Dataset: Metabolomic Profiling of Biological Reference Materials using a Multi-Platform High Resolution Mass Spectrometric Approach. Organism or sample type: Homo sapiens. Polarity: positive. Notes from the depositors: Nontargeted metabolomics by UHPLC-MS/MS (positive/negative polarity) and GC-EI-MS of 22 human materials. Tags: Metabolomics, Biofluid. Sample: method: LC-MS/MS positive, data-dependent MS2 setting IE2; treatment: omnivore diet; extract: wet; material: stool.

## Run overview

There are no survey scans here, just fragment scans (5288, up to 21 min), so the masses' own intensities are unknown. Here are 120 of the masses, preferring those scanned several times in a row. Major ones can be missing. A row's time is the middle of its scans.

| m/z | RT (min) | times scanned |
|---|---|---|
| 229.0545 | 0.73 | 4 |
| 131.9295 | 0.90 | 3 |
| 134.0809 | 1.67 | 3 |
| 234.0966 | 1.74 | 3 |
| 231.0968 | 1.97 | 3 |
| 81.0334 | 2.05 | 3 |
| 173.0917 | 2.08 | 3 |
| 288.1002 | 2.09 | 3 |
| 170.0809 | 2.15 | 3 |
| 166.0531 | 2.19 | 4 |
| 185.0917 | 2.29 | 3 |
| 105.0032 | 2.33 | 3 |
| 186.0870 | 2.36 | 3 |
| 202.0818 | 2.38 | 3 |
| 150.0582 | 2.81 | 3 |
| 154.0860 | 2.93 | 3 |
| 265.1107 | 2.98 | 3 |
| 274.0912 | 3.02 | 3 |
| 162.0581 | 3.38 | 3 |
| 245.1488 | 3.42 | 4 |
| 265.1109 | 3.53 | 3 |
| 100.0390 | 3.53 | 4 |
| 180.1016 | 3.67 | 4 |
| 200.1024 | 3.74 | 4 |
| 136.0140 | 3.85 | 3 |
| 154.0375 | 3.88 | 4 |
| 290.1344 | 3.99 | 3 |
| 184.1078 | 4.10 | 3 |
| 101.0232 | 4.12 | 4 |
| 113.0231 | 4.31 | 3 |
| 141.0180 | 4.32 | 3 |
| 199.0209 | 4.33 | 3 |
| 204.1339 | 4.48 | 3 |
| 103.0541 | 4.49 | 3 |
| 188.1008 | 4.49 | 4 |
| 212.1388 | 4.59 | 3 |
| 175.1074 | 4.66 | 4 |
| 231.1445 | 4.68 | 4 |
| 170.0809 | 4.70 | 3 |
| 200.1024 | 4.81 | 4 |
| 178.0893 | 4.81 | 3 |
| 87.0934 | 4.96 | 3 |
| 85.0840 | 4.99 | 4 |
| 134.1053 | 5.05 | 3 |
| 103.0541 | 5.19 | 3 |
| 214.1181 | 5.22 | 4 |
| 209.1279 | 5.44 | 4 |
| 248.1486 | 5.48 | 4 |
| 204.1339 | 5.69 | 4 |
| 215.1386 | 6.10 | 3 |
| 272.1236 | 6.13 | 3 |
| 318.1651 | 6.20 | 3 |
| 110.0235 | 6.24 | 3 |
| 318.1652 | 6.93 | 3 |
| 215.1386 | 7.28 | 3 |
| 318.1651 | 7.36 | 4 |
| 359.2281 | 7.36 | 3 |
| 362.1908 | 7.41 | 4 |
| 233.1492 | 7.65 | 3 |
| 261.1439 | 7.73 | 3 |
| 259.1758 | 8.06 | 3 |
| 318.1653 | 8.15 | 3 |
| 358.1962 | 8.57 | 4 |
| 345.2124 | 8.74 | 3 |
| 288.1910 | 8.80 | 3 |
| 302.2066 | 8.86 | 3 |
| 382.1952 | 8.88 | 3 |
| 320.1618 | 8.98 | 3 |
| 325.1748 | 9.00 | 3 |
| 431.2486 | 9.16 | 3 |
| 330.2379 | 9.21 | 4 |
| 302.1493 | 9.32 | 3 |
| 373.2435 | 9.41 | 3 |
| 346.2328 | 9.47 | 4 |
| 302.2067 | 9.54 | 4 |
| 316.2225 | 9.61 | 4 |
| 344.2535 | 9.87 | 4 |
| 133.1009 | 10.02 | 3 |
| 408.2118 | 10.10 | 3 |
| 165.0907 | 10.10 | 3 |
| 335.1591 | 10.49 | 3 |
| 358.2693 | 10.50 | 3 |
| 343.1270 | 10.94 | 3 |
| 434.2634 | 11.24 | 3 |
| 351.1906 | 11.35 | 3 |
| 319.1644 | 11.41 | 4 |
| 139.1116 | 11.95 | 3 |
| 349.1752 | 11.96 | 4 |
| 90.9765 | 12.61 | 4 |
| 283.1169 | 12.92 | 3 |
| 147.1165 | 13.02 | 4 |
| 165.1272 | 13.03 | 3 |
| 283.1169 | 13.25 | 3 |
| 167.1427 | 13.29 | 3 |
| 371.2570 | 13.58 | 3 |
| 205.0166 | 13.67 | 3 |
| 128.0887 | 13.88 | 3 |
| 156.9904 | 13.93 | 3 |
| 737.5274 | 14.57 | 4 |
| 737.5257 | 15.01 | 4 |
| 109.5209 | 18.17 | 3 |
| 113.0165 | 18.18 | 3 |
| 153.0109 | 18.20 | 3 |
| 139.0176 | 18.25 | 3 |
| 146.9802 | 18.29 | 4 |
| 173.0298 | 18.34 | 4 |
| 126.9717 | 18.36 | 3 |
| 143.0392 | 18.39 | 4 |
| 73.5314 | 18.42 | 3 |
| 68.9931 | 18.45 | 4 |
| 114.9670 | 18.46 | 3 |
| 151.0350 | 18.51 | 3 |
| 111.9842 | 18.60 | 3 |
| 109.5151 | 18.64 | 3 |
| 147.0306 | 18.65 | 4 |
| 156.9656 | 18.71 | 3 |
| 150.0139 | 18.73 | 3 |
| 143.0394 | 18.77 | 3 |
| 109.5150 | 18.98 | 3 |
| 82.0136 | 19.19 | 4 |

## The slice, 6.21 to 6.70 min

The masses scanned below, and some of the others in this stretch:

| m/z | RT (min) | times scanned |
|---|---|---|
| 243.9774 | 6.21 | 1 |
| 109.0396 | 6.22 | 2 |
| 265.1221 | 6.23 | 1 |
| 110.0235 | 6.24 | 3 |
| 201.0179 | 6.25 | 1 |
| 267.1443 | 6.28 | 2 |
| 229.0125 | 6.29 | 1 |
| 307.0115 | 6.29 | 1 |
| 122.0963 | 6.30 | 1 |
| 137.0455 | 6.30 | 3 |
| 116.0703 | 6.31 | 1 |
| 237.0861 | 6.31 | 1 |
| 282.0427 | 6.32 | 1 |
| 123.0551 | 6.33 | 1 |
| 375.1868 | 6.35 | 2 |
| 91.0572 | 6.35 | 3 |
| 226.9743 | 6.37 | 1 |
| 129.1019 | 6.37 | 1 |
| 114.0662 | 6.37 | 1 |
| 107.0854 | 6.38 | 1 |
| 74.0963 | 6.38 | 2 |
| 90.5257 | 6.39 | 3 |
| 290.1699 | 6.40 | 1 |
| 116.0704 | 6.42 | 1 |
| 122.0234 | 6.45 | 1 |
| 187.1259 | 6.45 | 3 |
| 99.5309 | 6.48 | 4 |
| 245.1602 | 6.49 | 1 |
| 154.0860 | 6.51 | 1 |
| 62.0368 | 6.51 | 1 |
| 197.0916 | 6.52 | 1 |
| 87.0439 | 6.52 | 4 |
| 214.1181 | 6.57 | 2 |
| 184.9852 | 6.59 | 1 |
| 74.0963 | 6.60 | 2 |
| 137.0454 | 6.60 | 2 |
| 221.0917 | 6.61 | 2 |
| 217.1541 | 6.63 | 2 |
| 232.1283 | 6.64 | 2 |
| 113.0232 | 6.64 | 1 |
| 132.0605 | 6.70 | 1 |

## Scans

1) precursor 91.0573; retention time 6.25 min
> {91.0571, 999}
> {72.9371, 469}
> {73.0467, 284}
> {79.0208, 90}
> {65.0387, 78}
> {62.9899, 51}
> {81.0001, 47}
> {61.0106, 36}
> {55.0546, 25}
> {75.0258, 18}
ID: Precursor loses H2O to 73.0467.

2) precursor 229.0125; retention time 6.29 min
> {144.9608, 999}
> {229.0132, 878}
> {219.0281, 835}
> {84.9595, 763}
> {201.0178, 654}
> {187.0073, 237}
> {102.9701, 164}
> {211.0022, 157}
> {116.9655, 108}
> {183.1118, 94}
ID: Precursor loses H2O to 211.0022, CO to 201.0178.

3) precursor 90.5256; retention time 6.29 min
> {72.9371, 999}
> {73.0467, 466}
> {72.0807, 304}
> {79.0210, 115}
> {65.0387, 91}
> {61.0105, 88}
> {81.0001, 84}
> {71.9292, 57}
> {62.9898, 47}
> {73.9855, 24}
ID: No annotation.

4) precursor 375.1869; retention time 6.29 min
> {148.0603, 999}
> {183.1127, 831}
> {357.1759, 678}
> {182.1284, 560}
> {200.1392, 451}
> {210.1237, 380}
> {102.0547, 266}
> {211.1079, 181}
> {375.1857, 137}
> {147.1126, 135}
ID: Ion C15H27N4O7+, likely [M+H]+ of C15H26N4O7; structure open. Confidence 1.00.
Structure candidates for C15H26N4O7 [M+H]+, most likely first:
- 44% Gln-Val-Glu, CC(C)C(NC(=O)C(N)CCC(N)=O)C(=O)NC(CCC(=O)O)C(=O)O
- 56% none of these

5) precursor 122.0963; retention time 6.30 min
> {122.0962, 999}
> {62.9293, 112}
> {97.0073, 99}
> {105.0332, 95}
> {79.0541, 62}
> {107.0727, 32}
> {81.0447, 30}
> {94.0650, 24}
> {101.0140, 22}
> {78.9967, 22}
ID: Precursor loses C2H4 to 94.0650. Peaks explained: 94.0650 C6H8N+, 79.0541 C6H7+. Ion C8H12N+, likely [M+H]+ of C8H11N; structure open.

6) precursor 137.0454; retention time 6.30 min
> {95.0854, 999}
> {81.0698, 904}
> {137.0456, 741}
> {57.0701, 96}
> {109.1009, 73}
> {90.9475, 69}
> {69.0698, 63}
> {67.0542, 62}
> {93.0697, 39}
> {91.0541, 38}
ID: Ion C5H5N4O+, likely [M+H]+ of C5H4N4O; structure open. Much of the strong signal is not assigned to this ion.

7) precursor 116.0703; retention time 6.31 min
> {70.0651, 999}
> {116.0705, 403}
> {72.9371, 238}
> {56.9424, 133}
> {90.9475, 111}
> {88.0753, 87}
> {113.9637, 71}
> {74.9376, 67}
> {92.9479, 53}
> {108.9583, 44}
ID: Precursor loses CH2O2 to 70.0651. [M+H]+ of C5H9NO2, probably Proline, O=C(O)C1CCCN1. Confidence 0.82. Likely class: Carboxylic acids and derivatives.
Structure candidates for C5H9NO2 [M+H]+, most likely first:
- 82% Proline, O=C(O)C1CCCN1
- 18% none of these

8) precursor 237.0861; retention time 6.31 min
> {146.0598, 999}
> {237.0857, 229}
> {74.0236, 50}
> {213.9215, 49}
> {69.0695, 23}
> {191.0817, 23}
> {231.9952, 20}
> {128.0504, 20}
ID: Ion formula C11H13N2O4+; adduct and structure open. Confidence 0.99.
Structure candidates for C11H12N2O4 [M+H]+, most likely first:
- 22% 3-(3-hydroxy-2-oxo-2,3-dihydro-1H-indol-3-yl)-alanine, NC(CC1(O)C(=O)Nc2ccccc21)C(=O)O
- 6% O=C(O)C(Cc1c[nH]c2ccc(O)cc12)NO
- 4% Formylkynurenine, NC(CC(=O)c1ccccc1NC=O)C(=O)O
- 68% none of these

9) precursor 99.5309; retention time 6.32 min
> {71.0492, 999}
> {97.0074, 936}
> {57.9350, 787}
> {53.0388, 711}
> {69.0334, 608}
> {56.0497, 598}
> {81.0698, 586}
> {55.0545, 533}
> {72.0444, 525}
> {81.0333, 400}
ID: Unknown.

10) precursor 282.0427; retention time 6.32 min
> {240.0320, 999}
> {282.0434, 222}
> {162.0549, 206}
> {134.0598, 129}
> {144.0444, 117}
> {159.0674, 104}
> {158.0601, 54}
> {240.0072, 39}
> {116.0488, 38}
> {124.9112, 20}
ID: Precursor loses C2H2O to 240.0320. Assigned ions: 240.0320 C10H10NO4S+, 162.0549 C9H8NO2+, 134.0598 C8H8NO+. Ion C12H12NO5S+, likely [M+H]+ of C12H11NO5S; structure open. Confidence 0.84. Likely class: Naphthalenes.

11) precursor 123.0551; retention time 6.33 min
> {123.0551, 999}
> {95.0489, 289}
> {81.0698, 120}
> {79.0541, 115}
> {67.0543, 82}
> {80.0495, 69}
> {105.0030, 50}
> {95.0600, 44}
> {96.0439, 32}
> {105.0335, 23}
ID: Precursor loses HCN to 96.0439, CO to 95.0600, HNCO to 80.0495. Ion C6H7N2O+, likely [M+H]+ of C6H6N2O; structure open.

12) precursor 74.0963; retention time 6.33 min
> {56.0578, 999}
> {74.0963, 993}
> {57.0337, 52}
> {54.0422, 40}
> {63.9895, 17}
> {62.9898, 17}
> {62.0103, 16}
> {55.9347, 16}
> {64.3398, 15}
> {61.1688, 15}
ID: Ion formula C4H12N+; adduct and structure open.

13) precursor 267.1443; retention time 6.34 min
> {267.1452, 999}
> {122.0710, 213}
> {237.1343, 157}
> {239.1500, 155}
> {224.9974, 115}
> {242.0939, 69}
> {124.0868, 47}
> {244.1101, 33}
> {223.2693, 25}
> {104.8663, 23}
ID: Precursor loses CO to 239.1500, CH2O to 237.1343. By mass alone: 124.0868 C6H10N3+, 122.0710 C6H8N3+. Ranked ion formulas (unconfirmed): C12H19N4O3+ 0.24.

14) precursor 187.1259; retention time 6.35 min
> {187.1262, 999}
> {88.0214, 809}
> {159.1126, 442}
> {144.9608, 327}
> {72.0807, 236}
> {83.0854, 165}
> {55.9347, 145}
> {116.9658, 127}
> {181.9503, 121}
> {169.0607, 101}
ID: Ion formula C9H19N2S+; adduct and structure open. A better scan would help confirm this.

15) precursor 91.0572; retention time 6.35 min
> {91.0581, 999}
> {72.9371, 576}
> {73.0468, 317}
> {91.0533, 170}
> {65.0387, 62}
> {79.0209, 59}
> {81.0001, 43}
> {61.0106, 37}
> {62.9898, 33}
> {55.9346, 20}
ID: Precursor loses H2O to 73.0468.

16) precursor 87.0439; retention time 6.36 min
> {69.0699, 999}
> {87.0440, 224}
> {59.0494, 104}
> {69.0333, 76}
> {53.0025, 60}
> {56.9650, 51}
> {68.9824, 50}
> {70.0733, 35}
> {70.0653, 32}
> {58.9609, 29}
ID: Precursor loses CO to 59.0494. Ion formula C4H7O2+; adduct and structure open. A better scan would help confirm this.

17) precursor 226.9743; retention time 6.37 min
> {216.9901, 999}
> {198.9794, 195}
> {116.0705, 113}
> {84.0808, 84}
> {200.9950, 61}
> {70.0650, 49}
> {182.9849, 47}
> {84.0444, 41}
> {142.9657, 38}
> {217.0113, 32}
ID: Precursor loses CO to 198.9794.

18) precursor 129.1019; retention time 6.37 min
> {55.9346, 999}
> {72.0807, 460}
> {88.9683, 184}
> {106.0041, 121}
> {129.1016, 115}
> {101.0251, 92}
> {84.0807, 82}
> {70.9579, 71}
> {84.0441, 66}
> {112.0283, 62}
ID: Assigned product ions: 84.0807 C5H10N+, 72.0807 C4H10N+. Ion C6H13N2O+, likely [M+H]+ of C6H12N2O; structure open.

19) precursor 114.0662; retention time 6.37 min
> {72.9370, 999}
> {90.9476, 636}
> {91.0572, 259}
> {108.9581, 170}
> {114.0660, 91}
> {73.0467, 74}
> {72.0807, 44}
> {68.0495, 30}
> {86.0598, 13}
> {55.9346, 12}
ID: Best ion formula, uncertain: C4H8N3O+. This spectrum alone may not be enough to confirm it. Much of the strong signal is not assigned to this ion.

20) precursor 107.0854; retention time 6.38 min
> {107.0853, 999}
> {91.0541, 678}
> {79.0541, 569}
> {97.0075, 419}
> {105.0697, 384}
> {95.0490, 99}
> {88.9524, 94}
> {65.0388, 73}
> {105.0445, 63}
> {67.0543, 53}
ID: Fragment formulas: 91.0541 C7H7+, 79.0541 C6H7+, 65.0388 C5H5+. Ion formula C8H11+; adduct and structure open. Confidence 1.00.
Structure candidates for C8H12O [M+H-H2O]+, most likely first:
- 7% 2,5-dimethylcyclohexa-2,4-dien-1-ol, CC1=CC=C(C)C(O)C1
- 6% 1,5-dimethylcyclohexa-2,4-dien-1-ol, CC1=CC=CC(C)(O)C1
- 5% 1,4-dimethylcyclohexa-2,4-dien-1-ol, CC1=CCC(C)(O)C=C1
- 82% none of these

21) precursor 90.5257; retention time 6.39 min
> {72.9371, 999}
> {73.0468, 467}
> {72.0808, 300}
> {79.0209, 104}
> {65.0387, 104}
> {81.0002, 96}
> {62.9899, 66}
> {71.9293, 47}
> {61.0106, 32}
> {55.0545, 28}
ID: No confident match or formula.

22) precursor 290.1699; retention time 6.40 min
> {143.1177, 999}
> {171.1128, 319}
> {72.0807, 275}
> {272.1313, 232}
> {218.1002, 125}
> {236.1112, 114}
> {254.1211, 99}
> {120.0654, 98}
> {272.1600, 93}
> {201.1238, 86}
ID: Ion C12H24N3O5+, likely [M+H]+ of C12H23N3O5; structure open. Confidence 0.96.

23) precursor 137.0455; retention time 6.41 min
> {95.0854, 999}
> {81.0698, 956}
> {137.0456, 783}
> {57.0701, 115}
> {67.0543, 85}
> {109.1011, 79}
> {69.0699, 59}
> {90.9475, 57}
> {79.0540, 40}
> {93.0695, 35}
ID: Ion C5H5N4O+, likely [M+H]+ of C5H4N4O; structure open. Much of the strong signal is not assigned to this ion.

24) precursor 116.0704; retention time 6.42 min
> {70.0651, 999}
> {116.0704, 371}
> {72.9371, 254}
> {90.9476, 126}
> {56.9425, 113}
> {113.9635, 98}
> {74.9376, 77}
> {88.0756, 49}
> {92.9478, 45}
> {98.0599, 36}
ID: Precursor loses CH2O2 to 70.0651. [M+H]+ of C5H9NO2, probably Proline, O=C(O)C1CCCN1. Confidence 0.82. Likely class: Carboxylic acids and derivatives.
Structure candidates for C5H9NO2 [M+H]+, most likely first:
- 82% Proline, O=C(O)C1CCCN1
- 18% none of these

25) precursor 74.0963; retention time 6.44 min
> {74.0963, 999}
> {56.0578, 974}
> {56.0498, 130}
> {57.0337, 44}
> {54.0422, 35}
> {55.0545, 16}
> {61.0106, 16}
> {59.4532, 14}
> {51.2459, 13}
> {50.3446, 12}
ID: Ion formula C4H12N+; adduct and structure open.

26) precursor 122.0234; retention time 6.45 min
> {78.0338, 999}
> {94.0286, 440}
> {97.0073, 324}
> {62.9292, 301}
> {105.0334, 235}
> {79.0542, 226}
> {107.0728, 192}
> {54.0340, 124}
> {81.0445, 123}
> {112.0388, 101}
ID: Precursor loses CO to 94.0286, CO2 to 78.0338. By mass alone: 94.0286 C5H4NO+, 78.0338 C5H4N+, 54.0340 C3H4N+.

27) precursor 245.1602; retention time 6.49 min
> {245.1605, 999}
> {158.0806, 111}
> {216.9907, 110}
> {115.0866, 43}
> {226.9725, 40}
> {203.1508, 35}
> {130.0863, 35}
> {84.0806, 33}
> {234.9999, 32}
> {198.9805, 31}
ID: Precursor loses C2H2O to 203.1508. Ion C10H21N4O3+, likely [M+H]+ of C10H20N4O3; structure open. Confidence 0.92. Likely class: Carboxylic acids and derivatives. A better scan would help confirm this.
Structure candidates for C10H20N4O3 [M+H]+, most likely first:
- 20% CN=C(NC)NCCCC(NC(C)=O)C(=O)O (in silico)
- 80% none of these

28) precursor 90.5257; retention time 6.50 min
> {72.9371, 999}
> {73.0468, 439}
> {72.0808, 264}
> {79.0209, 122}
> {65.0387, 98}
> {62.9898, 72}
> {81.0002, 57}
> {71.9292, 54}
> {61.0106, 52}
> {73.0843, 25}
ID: Unknown.

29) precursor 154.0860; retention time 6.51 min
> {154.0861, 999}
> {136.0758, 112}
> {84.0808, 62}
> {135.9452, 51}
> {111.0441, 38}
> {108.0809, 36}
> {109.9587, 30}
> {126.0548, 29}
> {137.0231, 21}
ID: Assigned ions: 136.0758 C8H10NO+, 84.0808 C5H10N+. Ion C8H12NO2+, likely [M+H]+ of C8H11NO2; structure open. Confidence 0.95.
Structure candidates for C8H11NO2 [M+H]+, most likely first:
- 35% 4-Deoxypyridoxine, Cc1ncc(CO)c(C)c1O
- 65% none of these

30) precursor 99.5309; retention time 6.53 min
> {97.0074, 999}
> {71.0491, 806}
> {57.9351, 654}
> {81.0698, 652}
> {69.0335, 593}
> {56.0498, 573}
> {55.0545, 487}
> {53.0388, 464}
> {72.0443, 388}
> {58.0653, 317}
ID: No annotation.

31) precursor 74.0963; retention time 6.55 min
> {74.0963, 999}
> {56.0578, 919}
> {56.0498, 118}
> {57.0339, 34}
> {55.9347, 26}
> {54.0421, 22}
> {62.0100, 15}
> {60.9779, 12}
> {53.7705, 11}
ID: Ion formula C4H12N+; adduct and structure open.

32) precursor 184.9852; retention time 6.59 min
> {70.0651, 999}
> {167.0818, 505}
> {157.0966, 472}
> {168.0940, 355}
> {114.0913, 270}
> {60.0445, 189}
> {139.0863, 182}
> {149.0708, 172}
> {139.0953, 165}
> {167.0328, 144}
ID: Likely inorganic or metal-containing ion. A better scan would help confirm this. Confidence 0.78.

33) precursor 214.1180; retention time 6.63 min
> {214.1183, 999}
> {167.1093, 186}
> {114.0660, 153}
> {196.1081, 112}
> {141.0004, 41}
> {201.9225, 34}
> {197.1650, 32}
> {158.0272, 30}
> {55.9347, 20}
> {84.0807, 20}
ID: Precursor loses H2O to 196.1081. Best ion formula, uncertain: C9H16N3O3+.

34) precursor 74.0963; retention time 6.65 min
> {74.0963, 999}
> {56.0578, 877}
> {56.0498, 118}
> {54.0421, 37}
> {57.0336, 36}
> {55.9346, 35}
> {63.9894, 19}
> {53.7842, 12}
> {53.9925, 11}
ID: Ion formula C4H12N+; adduct and structure open.

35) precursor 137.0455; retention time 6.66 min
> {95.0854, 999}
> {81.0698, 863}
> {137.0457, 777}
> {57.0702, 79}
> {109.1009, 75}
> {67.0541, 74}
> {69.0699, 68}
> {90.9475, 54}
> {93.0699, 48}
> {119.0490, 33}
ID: Ion C5H5N4O+, likely [M+H]+ of C5H4N4O; structure open. Much of the strong signal is not assigned to this ion.

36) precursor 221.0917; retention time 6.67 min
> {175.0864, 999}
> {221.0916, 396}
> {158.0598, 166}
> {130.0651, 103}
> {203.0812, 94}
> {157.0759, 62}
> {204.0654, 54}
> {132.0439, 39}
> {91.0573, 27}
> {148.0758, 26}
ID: Ion C11H13N2O3+, likely [M+H]+ of C11H12N2O3; structure open. Confidence 0.96. Likely class: Indoles and derivatives.
Structure candidates for C11H12N2O3 [M+H]+, most likely first:
- 59% Oxindolylalanine, NC(CC1C(=O)Nc2ccccc21)C(=O)O
- 4% O=C(O)C1CC2c3ccccc3NOC2N1
- 4% 2-(3-amino-2-oxo-3,4-dihydro-1H-quinolin-4-yl)acetic acid, NC1C(=O)Nc2ccccc2C1CC(=O)O
- 3% O=C(O)C1CC2(O)c3ccccc3NC2N1
- 30% none of these

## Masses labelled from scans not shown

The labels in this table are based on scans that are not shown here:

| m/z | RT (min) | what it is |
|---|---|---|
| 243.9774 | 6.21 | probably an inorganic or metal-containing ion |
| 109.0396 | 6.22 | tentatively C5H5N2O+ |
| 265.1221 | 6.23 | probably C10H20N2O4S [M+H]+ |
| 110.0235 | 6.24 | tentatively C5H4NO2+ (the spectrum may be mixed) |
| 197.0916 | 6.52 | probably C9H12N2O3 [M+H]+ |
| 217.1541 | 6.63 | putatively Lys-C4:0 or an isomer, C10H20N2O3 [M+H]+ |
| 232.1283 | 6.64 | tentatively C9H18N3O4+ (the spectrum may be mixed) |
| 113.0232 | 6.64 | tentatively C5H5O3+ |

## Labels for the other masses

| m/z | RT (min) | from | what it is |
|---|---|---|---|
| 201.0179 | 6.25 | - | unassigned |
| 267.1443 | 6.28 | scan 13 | unassigned |
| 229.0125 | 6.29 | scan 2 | unassigned |
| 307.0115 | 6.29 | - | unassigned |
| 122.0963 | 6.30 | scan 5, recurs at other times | probably C8H11N [M+H]+ (perhaps background, or a peak's tail) |
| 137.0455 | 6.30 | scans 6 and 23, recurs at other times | probably C5H4N4O [M+H]+ (the spectrum may be mixed) (perhaps background, or a peak's tail) |
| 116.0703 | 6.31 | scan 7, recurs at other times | likely Proline, C5H9NO2 [M+H]+ (perhaps background, or a peak's tail) |
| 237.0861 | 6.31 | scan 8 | C11H13N2O4+ |
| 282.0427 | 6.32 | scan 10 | probably C12H11NO5S [M+H]+ |
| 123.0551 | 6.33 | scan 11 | probably C6H6N2O [M+H]+ |
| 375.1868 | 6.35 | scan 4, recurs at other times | probably C15H26N4O7 [M+H]+ (perhaps background, or a peak's tail) |
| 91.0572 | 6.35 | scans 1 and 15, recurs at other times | unassigned (perhaps background, or a peak's tail) |
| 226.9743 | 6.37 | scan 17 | unassigned |
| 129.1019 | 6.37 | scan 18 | probably C6H12N2O [M+H]+ |
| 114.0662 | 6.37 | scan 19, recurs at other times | tentatively C4H8N3O+ (the spectrum may be mixed) (perhaps background, or a peak's tail) |
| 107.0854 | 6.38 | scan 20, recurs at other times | C8H11+ (perhaps background, or a peak's tail) |
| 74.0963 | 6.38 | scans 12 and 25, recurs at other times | probably C4H12N+ (perhaps background, or a peak's tail) |
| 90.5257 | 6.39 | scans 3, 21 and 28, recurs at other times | unassigned (perhaps background, or a peak's tail) |
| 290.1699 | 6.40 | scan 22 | probably C12H23N3O5 [M+H]+ |
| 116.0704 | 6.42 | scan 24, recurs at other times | likely Proline, C5H9NO2 [M+H]+ (perhaps background, or a peak's tail) |
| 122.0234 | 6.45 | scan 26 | unassigned |
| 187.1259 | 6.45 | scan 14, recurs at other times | probably C9H19N2S+ (perhaps background, or a peak's tail) |
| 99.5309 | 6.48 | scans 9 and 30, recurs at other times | unassigned (perhaps background, or a peak's tail) |
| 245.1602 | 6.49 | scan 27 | probably C10H20N4O3 [M+H]+ |
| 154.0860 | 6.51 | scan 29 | probably C8H11NO2 [M+H]+ |
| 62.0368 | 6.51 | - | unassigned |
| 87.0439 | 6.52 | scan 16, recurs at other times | probably C4H7O2+ (perhaps background, or a peak's tail) |
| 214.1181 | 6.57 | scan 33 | tentatively C9H16N3O3+ |
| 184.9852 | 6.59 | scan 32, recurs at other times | probably an inorganic or metal-containing ion (perhaps background, or a peak's tail) |
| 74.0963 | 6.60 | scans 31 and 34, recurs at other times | probably C4H12N+ (perhaps background, or a peak's tail) |
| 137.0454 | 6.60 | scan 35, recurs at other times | probably C5H4N4O [M+H]+ (the spectrum may be mixed) (perhaps background, or a peak's tail) |
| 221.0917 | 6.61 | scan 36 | probably C11H12N2O3 [M+H]+ |
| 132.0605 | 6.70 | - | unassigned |